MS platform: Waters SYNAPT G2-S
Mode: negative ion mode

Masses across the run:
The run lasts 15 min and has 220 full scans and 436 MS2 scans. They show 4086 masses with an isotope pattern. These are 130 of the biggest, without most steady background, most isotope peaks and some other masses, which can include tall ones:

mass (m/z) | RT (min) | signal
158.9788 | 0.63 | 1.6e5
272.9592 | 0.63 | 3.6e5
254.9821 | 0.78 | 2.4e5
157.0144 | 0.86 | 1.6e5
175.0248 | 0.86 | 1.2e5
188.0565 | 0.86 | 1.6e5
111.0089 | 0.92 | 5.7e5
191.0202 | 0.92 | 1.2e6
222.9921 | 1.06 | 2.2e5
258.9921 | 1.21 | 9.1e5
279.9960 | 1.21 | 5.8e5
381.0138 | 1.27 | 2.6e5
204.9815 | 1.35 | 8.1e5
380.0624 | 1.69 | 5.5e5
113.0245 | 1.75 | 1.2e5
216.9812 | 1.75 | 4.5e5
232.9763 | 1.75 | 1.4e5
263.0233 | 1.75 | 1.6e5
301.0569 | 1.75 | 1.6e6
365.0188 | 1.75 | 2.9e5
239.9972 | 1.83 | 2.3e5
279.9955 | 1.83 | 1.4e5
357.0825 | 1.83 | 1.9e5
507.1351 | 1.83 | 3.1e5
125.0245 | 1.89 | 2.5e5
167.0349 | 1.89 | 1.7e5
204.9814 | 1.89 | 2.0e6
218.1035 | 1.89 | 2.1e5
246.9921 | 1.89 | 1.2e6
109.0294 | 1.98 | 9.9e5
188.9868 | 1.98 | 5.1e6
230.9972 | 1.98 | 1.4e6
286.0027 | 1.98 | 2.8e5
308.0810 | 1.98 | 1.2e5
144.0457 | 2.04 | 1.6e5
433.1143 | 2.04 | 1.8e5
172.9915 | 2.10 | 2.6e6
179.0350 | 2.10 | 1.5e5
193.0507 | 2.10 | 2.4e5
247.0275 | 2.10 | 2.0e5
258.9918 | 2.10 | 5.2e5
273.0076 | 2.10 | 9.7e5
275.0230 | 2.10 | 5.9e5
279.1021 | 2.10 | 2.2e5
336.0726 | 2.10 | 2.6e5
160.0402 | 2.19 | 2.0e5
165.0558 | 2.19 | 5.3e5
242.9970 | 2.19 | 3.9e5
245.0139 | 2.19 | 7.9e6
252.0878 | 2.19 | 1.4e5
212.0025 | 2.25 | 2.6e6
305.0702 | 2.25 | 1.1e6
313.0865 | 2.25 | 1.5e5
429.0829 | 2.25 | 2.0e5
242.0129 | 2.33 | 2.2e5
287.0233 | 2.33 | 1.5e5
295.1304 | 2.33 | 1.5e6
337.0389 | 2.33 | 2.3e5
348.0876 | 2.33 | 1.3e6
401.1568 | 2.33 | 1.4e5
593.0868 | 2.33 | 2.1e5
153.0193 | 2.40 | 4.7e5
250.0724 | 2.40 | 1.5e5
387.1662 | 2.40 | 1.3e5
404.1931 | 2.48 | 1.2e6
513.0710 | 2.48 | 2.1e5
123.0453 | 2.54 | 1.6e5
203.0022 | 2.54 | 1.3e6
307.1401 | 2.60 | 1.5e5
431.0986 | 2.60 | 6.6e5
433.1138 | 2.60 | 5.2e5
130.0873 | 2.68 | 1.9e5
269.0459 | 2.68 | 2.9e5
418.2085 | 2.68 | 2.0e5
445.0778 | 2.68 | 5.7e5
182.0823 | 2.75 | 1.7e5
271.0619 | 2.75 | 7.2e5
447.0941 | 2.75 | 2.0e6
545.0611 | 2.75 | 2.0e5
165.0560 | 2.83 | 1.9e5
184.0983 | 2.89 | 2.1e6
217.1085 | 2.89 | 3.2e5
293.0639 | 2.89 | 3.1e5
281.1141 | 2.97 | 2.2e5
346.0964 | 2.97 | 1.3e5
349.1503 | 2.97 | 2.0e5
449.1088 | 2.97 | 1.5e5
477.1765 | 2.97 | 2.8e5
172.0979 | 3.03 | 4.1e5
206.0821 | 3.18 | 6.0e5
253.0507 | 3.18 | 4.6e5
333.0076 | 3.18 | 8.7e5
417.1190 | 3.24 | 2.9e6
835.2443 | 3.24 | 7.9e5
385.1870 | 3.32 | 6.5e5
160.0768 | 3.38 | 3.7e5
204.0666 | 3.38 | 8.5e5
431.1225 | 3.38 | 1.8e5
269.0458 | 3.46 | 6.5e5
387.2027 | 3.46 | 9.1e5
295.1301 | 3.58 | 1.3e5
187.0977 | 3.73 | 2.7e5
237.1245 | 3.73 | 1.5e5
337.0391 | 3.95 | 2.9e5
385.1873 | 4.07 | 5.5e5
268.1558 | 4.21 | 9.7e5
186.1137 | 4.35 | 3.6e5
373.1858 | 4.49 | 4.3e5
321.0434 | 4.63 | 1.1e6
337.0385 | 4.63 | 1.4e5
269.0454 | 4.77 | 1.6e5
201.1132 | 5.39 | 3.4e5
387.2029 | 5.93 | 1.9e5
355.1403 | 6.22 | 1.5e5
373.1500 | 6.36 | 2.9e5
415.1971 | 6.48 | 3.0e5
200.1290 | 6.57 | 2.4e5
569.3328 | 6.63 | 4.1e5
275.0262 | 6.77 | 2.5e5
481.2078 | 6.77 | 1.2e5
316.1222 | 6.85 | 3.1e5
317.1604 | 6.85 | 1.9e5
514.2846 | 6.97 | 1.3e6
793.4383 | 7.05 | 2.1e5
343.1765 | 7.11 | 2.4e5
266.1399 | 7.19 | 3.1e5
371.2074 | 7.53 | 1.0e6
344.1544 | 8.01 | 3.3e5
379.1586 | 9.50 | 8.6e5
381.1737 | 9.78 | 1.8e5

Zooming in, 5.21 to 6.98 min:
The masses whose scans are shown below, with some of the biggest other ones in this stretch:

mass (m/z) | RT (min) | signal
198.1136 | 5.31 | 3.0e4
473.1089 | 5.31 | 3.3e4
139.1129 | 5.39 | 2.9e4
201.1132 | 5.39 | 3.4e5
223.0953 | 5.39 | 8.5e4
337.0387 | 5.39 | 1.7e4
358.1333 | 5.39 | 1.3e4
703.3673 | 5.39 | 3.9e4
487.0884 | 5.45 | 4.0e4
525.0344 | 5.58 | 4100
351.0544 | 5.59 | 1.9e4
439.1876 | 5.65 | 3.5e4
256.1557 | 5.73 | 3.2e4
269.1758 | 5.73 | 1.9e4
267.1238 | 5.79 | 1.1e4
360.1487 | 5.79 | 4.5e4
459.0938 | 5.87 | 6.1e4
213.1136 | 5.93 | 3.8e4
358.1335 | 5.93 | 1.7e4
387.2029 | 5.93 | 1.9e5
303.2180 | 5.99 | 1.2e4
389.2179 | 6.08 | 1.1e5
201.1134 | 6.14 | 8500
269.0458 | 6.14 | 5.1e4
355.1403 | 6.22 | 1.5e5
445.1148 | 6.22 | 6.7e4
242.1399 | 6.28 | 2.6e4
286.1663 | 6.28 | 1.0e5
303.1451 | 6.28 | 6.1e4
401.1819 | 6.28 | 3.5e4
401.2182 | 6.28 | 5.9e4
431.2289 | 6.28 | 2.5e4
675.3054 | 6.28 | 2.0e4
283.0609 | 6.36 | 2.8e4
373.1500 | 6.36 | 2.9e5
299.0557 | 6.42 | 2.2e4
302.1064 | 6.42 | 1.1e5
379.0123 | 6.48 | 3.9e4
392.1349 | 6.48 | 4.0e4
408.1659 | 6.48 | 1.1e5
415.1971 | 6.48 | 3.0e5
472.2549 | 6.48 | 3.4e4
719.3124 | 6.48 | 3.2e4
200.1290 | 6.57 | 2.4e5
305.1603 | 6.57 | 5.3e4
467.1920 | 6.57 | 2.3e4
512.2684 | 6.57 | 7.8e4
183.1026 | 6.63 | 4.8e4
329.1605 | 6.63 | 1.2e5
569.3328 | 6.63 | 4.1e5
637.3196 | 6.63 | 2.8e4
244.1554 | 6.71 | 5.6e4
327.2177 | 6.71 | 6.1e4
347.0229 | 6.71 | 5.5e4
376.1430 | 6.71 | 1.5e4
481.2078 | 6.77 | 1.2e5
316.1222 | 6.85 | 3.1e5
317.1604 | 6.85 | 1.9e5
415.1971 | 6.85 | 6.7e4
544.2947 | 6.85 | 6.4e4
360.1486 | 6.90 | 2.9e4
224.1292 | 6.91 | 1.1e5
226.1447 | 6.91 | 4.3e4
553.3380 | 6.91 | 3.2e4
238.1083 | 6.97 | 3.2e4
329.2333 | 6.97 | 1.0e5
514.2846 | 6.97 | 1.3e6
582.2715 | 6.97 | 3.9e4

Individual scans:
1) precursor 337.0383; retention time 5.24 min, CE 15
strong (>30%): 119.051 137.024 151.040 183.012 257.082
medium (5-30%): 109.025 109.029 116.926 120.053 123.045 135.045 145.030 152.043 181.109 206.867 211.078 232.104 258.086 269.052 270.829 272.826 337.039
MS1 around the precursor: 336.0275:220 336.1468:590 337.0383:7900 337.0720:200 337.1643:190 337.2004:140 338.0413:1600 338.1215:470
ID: Ion formula probably C15H13O7S-.
Assigned peaks: 337.039 C15H13O7S- (precursor); 257.082 C15H13O4- (SO3 lost); 211.078 C14H11O2- (CH2O5S lost); 183.012 C8H7O3S- (C7H6O4 lost); 151.040 C8H7O3- (C7H6O4S lost); 145.030 C9H5O2- (C6H8O5S lost); 137.024 C7H5O3-; 135.045 C8H7O2-; 123.045 C7H7O2-; 119.051 C8H7O-; 109.029 C6H5O2-

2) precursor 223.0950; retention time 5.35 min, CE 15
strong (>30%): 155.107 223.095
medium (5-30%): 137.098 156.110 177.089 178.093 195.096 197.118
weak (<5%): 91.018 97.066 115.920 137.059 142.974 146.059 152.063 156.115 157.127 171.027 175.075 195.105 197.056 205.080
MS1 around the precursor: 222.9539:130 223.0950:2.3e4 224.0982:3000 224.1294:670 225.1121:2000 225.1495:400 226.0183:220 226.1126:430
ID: Ion formula probably C10H16NaO4-. Another ion of the same compound would help confirm this.
Assigned peaks: 223.095 C10H16NaO4- (precursor); 177.089 C9H14NaO2- (CH2O2 lost); 155.107 C9H15O2- (CHNaO2 lost); 137.098 C9H13O- (CH3NaO3 lost); 137.059 C6H10NaO2- (C4H6O2 lost)

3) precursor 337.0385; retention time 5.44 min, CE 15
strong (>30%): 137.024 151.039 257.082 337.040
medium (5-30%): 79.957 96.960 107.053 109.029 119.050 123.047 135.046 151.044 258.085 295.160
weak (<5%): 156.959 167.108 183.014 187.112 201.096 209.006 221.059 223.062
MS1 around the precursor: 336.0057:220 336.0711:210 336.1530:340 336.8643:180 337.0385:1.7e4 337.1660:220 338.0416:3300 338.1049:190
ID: Ion formula probably C15H13O7S-.
Assigned peaks: 337.040 C15H13O7S- (precursor); 257.082 C15H13O4- (SO3 lost); 223.062 C11H11O5- (C4H2O2S lost); 183.014 C8H7O3S- (C7H6O4 lost); 151.039 C8H7O3- (C7H6O4S lost); 137.024 C7H5O3-; 135.046 C8H7O2-; 119.050 C8H7O-; 109.029 C6H5O2-; 96.960 HO4S-

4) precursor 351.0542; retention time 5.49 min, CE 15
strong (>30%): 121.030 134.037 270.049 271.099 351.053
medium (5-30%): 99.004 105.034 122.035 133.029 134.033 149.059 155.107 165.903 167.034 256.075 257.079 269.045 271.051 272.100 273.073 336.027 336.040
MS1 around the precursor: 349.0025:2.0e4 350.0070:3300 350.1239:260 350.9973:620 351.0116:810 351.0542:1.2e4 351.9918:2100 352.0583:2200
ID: C16H15O7S-; most likely C16H16O7S as [M-H]-. No structure assigned.
Assigned peaks: 351.053 C16H15O7S- (precursor); 271.099 C16H15O4- (SO3 lost); 269.045 C15H9O5-; 167.034 C8H7O4- (C8H8O3S lost); 149.059 C9H9O2-; 133.029 C8H5O2-; 121.030 C7H5O2-; 105.034 C7H5O-

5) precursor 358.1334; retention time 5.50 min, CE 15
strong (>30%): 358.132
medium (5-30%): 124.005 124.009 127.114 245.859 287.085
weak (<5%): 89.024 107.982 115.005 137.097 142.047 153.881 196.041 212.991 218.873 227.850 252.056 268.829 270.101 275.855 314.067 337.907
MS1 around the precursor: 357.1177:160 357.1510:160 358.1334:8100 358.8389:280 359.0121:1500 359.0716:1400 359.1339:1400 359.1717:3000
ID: Fragments with one fitting formula: 127.114 C8H15O-, 89.024 C3H5O3-. Possible markers: 89.024 (lactate). Formula: undetermined. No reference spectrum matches.

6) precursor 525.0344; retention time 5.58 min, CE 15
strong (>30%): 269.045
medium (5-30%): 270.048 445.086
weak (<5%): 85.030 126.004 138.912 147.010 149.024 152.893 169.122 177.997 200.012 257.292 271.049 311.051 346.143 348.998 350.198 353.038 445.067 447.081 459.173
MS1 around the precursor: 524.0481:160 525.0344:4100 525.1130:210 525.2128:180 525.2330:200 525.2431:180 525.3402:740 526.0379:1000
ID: Ion formula probably C21H17O14S-.
Possible structures for C21H18O14S [M-H]- (probability): 14% O=C(O)C1OC(Oc2cc(O)c3c(=O)cc(-c4ccc(OS(=O)(=O)O)cc4)oc3c2)C(O)C(O)C1O; 11% O=C(O)C1OC(Oc2cc(O)c3c(=O)c(-c4ccc(OS(=O)(=O)O)cc4)coc3c2)C(O)C(O)C1O; 5% O=C(O)C1OC(Oc2ccc(-c3coc4cc(OS(=O)(=O)O)cc(O)c4c3=O)cc2)C(O)C(O)C1O; 70% none of these

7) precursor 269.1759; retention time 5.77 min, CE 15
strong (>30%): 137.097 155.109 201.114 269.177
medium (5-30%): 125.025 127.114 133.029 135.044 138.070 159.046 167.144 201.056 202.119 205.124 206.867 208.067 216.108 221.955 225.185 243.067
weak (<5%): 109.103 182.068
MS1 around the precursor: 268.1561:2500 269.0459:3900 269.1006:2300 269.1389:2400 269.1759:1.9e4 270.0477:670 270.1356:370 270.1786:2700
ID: Ion formula C15H25O4-; adduct and structure open.
Assigned peaks: 269.177 C15H25O4- (precursor); 225.185 C14H25O2- (CO2 lost); 205.124 C13H17O2-; 201.114 C10H17O4- (C5H8 lost); 167.144 C11H19O- (C4H6O3 lost); 155.109 C9H15O2- (C6H10O2 lost); 137.097 C9H13O- (C6H12O3 lost); 135.044 C8H7O2-; 133.029 C8H5O2-; 127.114 C8H15O- (C7H10O3 lost); 125.025 C6H5O3- (C9H20O lost); 109.103 C8H13- (C7H12O4 lost)

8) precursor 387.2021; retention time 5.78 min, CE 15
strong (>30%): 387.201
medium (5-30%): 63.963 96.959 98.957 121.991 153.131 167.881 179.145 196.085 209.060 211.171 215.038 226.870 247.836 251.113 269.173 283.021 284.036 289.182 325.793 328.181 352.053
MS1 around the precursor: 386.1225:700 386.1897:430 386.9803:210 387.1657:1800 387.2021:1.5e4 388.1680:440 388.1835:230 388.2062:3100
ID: Ion formula probably C19H31O8-.

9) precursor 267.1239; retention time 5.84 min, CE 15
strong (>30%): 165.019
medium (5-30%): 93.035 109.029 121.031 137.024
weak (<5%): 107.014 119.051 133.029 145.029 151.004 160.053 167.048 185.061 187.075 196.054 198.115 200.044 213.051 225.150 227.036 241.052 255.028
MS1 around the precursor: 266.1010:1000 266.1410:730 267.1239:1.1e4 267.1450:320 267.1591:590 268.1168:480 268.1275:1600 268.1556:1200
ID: C14H19O5-; most likely C14H20O5 as [M-H]-. No structure assigned.
Assigned peaks: 165.019 C8H5O4- (C6H14O lost); 137.024 C7H5O3- (C7H14O2 lost); 133.029 C8H5O2- (C6H14O3 lost); 121.031 C7H5O2- (C7H14O3 lost); 109.029 C6H5O2- (C8H14O3 lost); 93.035 C6H5O- (C8H14O4 lost)

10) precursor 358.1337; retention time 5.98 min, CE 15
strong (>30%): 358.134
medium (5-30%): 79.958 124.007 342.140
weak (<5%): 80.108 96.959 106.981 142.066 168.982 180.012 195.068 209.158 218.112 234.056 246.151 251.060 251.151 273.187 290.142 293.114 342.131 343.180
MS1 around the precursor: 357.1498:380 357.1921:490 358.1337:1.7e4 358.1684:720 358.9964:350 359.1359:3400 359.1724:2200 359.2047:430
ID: Ranked ion formulas (unconfirmed): C16H24NO6S-, score 0.62. If right, neutral C16H25NO6S, [M-H]-. Assuming C16H24NO6S-: fragments: 251.060 C9H15O6S-, 195.068 C7H15O4S-, 180.012 C8H6NO2S-, 168.982 C3H5O6S-, 142.066 C10H8N-, 124.007 C2H6NO3S-, 106.981 C2H3O3S-, 96.959 HO4S-. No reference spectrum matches.

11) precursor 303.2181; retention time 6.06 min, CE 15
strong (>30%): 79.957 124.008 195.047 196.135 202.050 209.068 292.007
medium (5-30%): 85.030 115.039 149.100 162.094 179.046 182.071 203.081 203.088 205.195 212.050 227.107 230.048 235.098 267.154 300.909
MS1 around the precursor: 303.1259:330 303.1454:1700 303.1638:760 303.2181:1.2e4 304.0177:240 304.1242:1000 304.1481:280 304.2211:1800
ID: Ion formula probably C16H31O5-. Much of the strong signal is not assigned to this ion.

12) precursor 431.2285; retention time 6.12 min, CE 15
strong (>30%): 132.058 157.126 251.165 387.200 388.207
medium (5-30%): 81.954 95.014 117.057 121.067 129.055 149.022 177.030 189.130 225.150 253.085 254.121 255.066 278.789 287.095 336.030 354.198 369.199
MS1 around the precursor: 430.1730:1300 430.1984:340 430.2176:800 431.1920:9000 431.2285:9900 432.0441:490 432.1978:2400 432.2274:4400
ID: Mass differences fit C6H12O6 to 251.165. Fragments with one fitting formula: 95.014 C5H3O2-. Formula: undetermined. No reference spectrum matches. The spectrum may be mixed.

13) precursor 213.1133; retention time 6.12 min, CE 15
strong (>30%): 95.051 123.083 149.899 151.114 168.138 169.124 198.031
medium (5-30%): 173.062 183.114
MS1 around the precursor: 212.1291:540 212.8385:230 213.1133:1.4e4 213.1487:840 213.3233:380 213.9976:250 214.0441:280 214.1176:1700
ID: Ion formula C11H17O4-; adduct and structure open.
Assigned peaks: 169.124 C10H17O2- (CO2 lost); 151.114 C10H15O- (CH2O3 lost); 123.083 C8H11O- (C3H6O3 lost); 95.051 C6H7O- (C5H10O3 lost)

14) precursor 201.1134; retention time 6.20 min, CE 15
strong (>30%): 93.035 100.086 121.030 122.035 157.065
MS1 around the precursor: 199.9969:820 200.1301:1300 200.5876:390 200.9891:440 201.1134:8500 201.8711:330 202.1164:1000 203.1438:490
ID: Ion formula probably C10H17O4-. Much of the strong signal is not assigned to this ion.

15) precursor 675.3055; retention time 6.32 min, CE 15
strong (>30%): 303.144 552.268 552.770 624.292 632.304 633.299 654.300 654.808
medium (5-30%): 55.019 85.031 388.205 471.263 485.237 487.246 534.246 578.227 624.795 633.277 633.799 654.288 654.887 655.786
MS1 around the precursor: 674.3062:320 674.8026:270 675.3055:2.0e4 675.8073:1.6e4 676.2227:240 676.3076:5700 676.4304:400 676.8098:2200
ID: Likely multiply charged ion. Another ion of the same compound would help confirm this.

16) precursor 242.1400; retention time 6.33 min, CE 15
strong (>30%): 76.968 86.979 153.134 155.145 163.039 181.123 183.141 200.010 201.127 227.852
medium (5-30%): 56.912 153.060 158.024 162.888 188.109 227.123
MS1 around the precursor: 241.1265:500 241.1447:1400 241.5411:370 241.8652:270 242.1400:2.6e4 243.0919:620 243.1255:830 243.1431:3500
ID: Mass differences fit 3 H2O to 188.109. Fragments with one fitting formula: 155.145 C10H19O-. Formula: undetermined. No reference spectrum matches.

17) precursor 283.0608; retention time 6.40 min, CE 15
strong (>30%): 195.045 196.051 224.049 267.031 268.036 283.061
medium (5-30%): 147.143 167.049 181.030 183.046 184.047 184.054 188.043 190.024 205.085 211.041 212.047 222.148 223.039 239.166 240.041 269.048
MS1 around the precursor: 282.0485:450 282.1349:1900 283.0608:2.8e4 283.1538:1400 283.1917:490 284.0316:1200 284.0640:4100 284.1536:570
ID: Ion formula C16H11O5-; adduct and structure open.
Assigned peaks: 283.061 C16H11O5- (precursor); 269.048 C15H9O5- (CH2 lost); 211.041 C13H7O3- (C3H4O2 lost); 195.045 C13H7O2- (C3H4O3 lost); 183.046 C12H7O2- (C4H4O3 lost); 167.049 C12H7O- (C4H4O4 lost)

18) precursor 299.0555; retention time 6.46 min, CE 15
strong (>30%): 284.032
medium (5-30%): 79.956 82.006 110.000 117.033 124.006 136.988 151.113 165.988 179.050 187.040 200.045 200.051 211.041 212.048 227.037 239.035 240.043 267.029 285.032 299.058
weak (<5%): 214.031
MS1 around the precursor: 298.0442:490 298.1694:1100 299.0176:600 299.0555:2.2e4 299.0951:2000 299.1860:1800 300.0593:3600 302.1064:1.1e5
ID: Ion formula C16H11O6-; adduct and structure open.
Assigned peaks: 299.058 C16H11O6- (precursor); 227.037 C13H7O4- (C3H4O2 lost); 211.041 C13H7O3- (C3H4O3 lost); 187.040 C11H7O3- (C5H4O3 lost); 179.050 C13H7O- (C3H4O5 lost)

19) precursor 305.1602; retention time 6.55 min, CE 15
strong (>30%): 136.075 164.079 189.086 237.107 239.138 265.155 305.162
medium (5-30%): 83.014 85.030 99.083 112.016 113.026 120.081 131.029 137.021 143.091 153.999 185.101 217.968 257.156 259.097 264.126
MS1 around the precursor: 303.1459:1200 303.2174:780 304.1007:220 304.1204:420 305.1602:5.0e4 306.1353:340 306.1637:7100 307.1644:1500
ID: Mass differences fit CH4S to 257.156. Fragments with one fitting formula: 99.083 C6H11O-, 85.030 C4H5O2-, 83.014 C4H3O2-. Formula: undetermined. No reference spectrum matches.

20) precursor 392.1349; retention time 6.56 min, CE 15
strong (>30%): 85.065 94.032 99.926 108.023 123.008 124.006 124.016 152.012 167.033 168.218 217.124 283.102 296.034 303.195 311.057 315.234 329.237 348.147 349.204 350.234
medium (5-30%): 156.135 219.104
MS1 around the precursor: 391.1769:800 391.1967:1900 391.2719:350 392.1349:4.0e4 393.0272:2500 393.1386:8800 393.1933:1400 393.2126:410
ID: Mass differences fit CO2 to 348.147. Formula: undetermined. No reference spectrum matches.

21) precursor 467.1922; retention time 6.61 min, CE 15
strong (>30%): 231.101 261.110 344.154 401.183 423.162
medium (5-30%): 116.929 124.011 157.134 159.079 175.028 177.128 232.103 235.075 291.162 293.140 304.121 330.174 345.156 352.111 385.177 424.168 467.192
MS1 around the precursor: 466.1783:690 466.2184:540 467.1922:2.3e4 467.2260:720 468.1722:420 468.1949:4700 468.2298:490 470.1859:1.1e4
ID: Mass differences fit C6H8O6 to 291.162. Formula: undetermined. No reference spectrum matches.

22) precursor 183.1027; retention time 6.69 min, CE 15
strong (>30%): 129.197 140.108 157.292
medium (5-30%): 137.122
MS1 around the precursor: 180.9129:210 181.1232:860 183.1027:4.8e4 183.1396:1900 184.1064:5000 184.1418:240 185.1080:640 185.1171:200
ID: Ion formula C10H15O3-; adduct and structure open. This scan alone may not settle the call. Much of the strong signal is not assigned to this ion.

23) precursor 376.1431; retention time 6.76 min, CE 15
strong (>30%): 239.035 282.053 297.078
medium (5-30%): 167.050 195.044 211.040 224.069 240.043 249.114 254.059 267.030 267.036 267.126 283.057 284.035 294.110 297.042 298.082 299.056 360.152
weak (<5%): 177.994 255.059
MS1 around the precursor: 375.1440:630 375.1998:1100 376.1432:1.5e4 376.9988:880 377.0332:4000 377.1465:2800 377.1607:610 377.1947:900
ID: Ion formula C16H26NO7S-; adduct and structure open. Another ion of the same compound would help confirm this. Much of the strong signal is not assigned to this ion.

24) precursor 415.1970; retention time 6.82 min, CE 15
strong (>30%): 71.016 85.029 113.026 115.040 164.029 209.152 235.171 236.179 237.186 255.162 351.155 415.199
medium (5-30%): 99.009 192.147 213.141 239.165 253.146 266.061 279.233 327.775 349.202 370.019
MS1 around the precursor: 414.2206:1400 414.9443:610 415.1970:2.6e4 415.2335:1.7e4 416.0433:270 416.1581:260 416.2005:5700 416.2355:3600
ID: Mass differences fit C6H10O5 to 253.146, C6H8O6 to 239.165. Fragments with one fitting formula: 115.040 C5H7O3-, 113.026 C5H5O3-. Possible markers: 113.026 (hexuronic acid or hexose fragment). Formula: undetermined. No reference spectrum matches.

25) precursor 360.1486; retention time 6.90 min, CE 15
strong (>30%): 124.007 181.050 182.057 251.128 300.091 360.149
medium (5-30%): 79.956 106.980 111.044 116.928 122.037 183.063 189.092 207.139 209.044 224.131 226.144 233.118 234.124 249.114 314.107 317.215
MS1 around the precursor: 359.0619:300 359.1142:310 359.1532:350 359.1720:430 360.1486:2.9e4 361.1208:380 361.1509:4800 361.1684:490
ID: Mass differences fit C2H6O to 314.107. Ranked ion formulas (unconfirmed): C16H26NO6S-, score 0.69. If right, neutral C16H27NO6S, [M-H]-. Assuming C16H26NO6S-: peaks explained: 314.107 C14H20NO5S-, 300.091 C13H18NO5S-, 251.128 C14H19O4-, 249.114 C14H17O4-, 233.118 C14H17O3-, 226.144 C12H20NO3-, 209.044 C10H9O5-, 207.139 C13H19O2-, 189.092 C12H13O2-, 181.050 C9H9O4-, 124.007 C2H6NO3S-, 111.044 C6H7O2-, 106.980 C2H3O3S-. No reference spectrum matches.

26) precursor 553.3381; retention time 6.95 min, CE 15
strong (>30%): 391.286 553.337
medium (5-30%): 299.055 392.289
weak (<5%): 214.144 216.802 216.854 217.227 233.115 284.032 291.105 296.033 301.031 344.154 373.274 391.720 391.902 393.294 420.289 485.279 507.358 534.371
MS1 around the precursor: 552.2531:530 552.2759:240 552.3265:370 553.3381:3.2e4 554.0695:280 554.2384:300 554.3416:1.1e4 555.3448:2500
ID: Ion formula probably C30H49O9-.
Assigned peaks: 553.337 C30H49O9- (precursor); 391.286 C24H39O4- (C6H10O5 lost)

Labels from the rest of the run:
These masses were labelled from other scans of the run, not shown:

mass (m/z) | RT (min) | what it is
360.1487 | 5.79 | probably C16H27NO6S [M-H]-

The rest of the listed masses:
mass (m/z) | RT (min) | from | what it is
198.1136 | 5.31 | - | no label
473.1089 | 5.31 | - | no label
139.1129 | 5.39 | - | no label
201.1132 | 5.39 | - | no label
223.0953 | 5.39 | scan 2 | tentatively C10H16NaO4-
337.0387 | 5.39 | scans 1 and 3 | tentatively C15H13O7S-
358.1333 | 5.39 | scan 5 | no label
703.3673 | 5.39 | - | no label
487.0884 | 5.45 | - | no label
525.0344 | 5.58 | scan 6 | tentatively C21H17O14S-
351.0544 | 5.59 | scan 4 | probably C16H16O7S [M-H]-
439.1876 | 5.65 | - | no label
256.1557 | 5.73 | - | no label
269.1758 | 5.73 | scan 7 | C15H25O4-
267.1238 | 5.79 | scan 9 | probably C14H20O5 [M-H]-
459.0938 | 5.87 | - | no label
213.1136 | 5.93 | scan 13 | C11H17O4-
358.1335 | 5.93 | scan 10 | no label
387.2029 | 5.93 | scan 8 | tentatively C19H31O8-
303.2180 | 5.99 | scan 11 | tentatively C16H31O5- (the spectrum may be mixed)
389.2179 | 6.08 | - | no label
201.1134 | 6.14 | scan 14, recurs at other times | tentatively C10H17O4- (the spectrum may be mixed) (perhaps background, or a peak's tail)
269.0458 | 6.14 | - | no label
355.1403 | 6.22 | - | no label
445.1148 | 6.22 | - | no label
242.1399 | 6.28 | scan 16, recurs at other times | no label (perhaps background, or a peak's tail)
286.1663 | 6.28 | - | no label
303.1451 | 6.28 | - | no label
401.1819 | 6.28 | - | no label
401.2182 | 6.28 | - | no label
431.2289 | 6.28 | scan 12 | no label
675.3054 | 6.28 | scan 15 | probably a multiply charged ion
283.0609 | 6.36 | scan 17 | C16H11O5-
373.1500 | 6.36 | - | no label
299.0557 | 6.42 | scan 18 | C16H11O6-
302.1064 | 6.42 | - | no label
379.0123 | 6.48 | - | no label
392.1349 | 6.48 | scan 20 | no label
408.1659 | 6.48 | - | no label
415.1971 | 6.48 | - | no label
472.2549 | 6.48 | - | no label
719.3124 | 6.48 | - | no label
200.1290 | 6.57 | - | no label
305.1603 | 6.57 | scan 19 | no label
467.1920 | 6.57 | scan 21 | no label
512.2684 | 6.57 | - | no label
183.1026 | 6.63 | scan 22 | probably C10H15O3- (the spectrum may be mixed)
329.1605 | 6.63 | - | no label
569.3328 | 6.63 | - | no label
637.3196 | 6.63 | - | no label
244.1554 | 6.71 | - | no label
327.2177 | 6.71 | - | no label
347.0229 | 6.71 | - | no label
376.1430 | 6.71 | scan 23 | probably C16H26NO7S- (the spectrum may be mixed)
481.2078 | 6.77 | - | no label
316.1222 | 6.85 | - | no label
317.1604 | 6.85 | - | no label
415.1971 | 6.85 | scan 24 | no label
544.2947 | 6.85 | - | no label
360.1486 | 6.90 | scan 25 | no label
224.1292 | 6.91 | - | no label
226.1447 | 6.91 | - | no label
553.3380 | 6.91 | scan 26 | tentatively C30H49O9-
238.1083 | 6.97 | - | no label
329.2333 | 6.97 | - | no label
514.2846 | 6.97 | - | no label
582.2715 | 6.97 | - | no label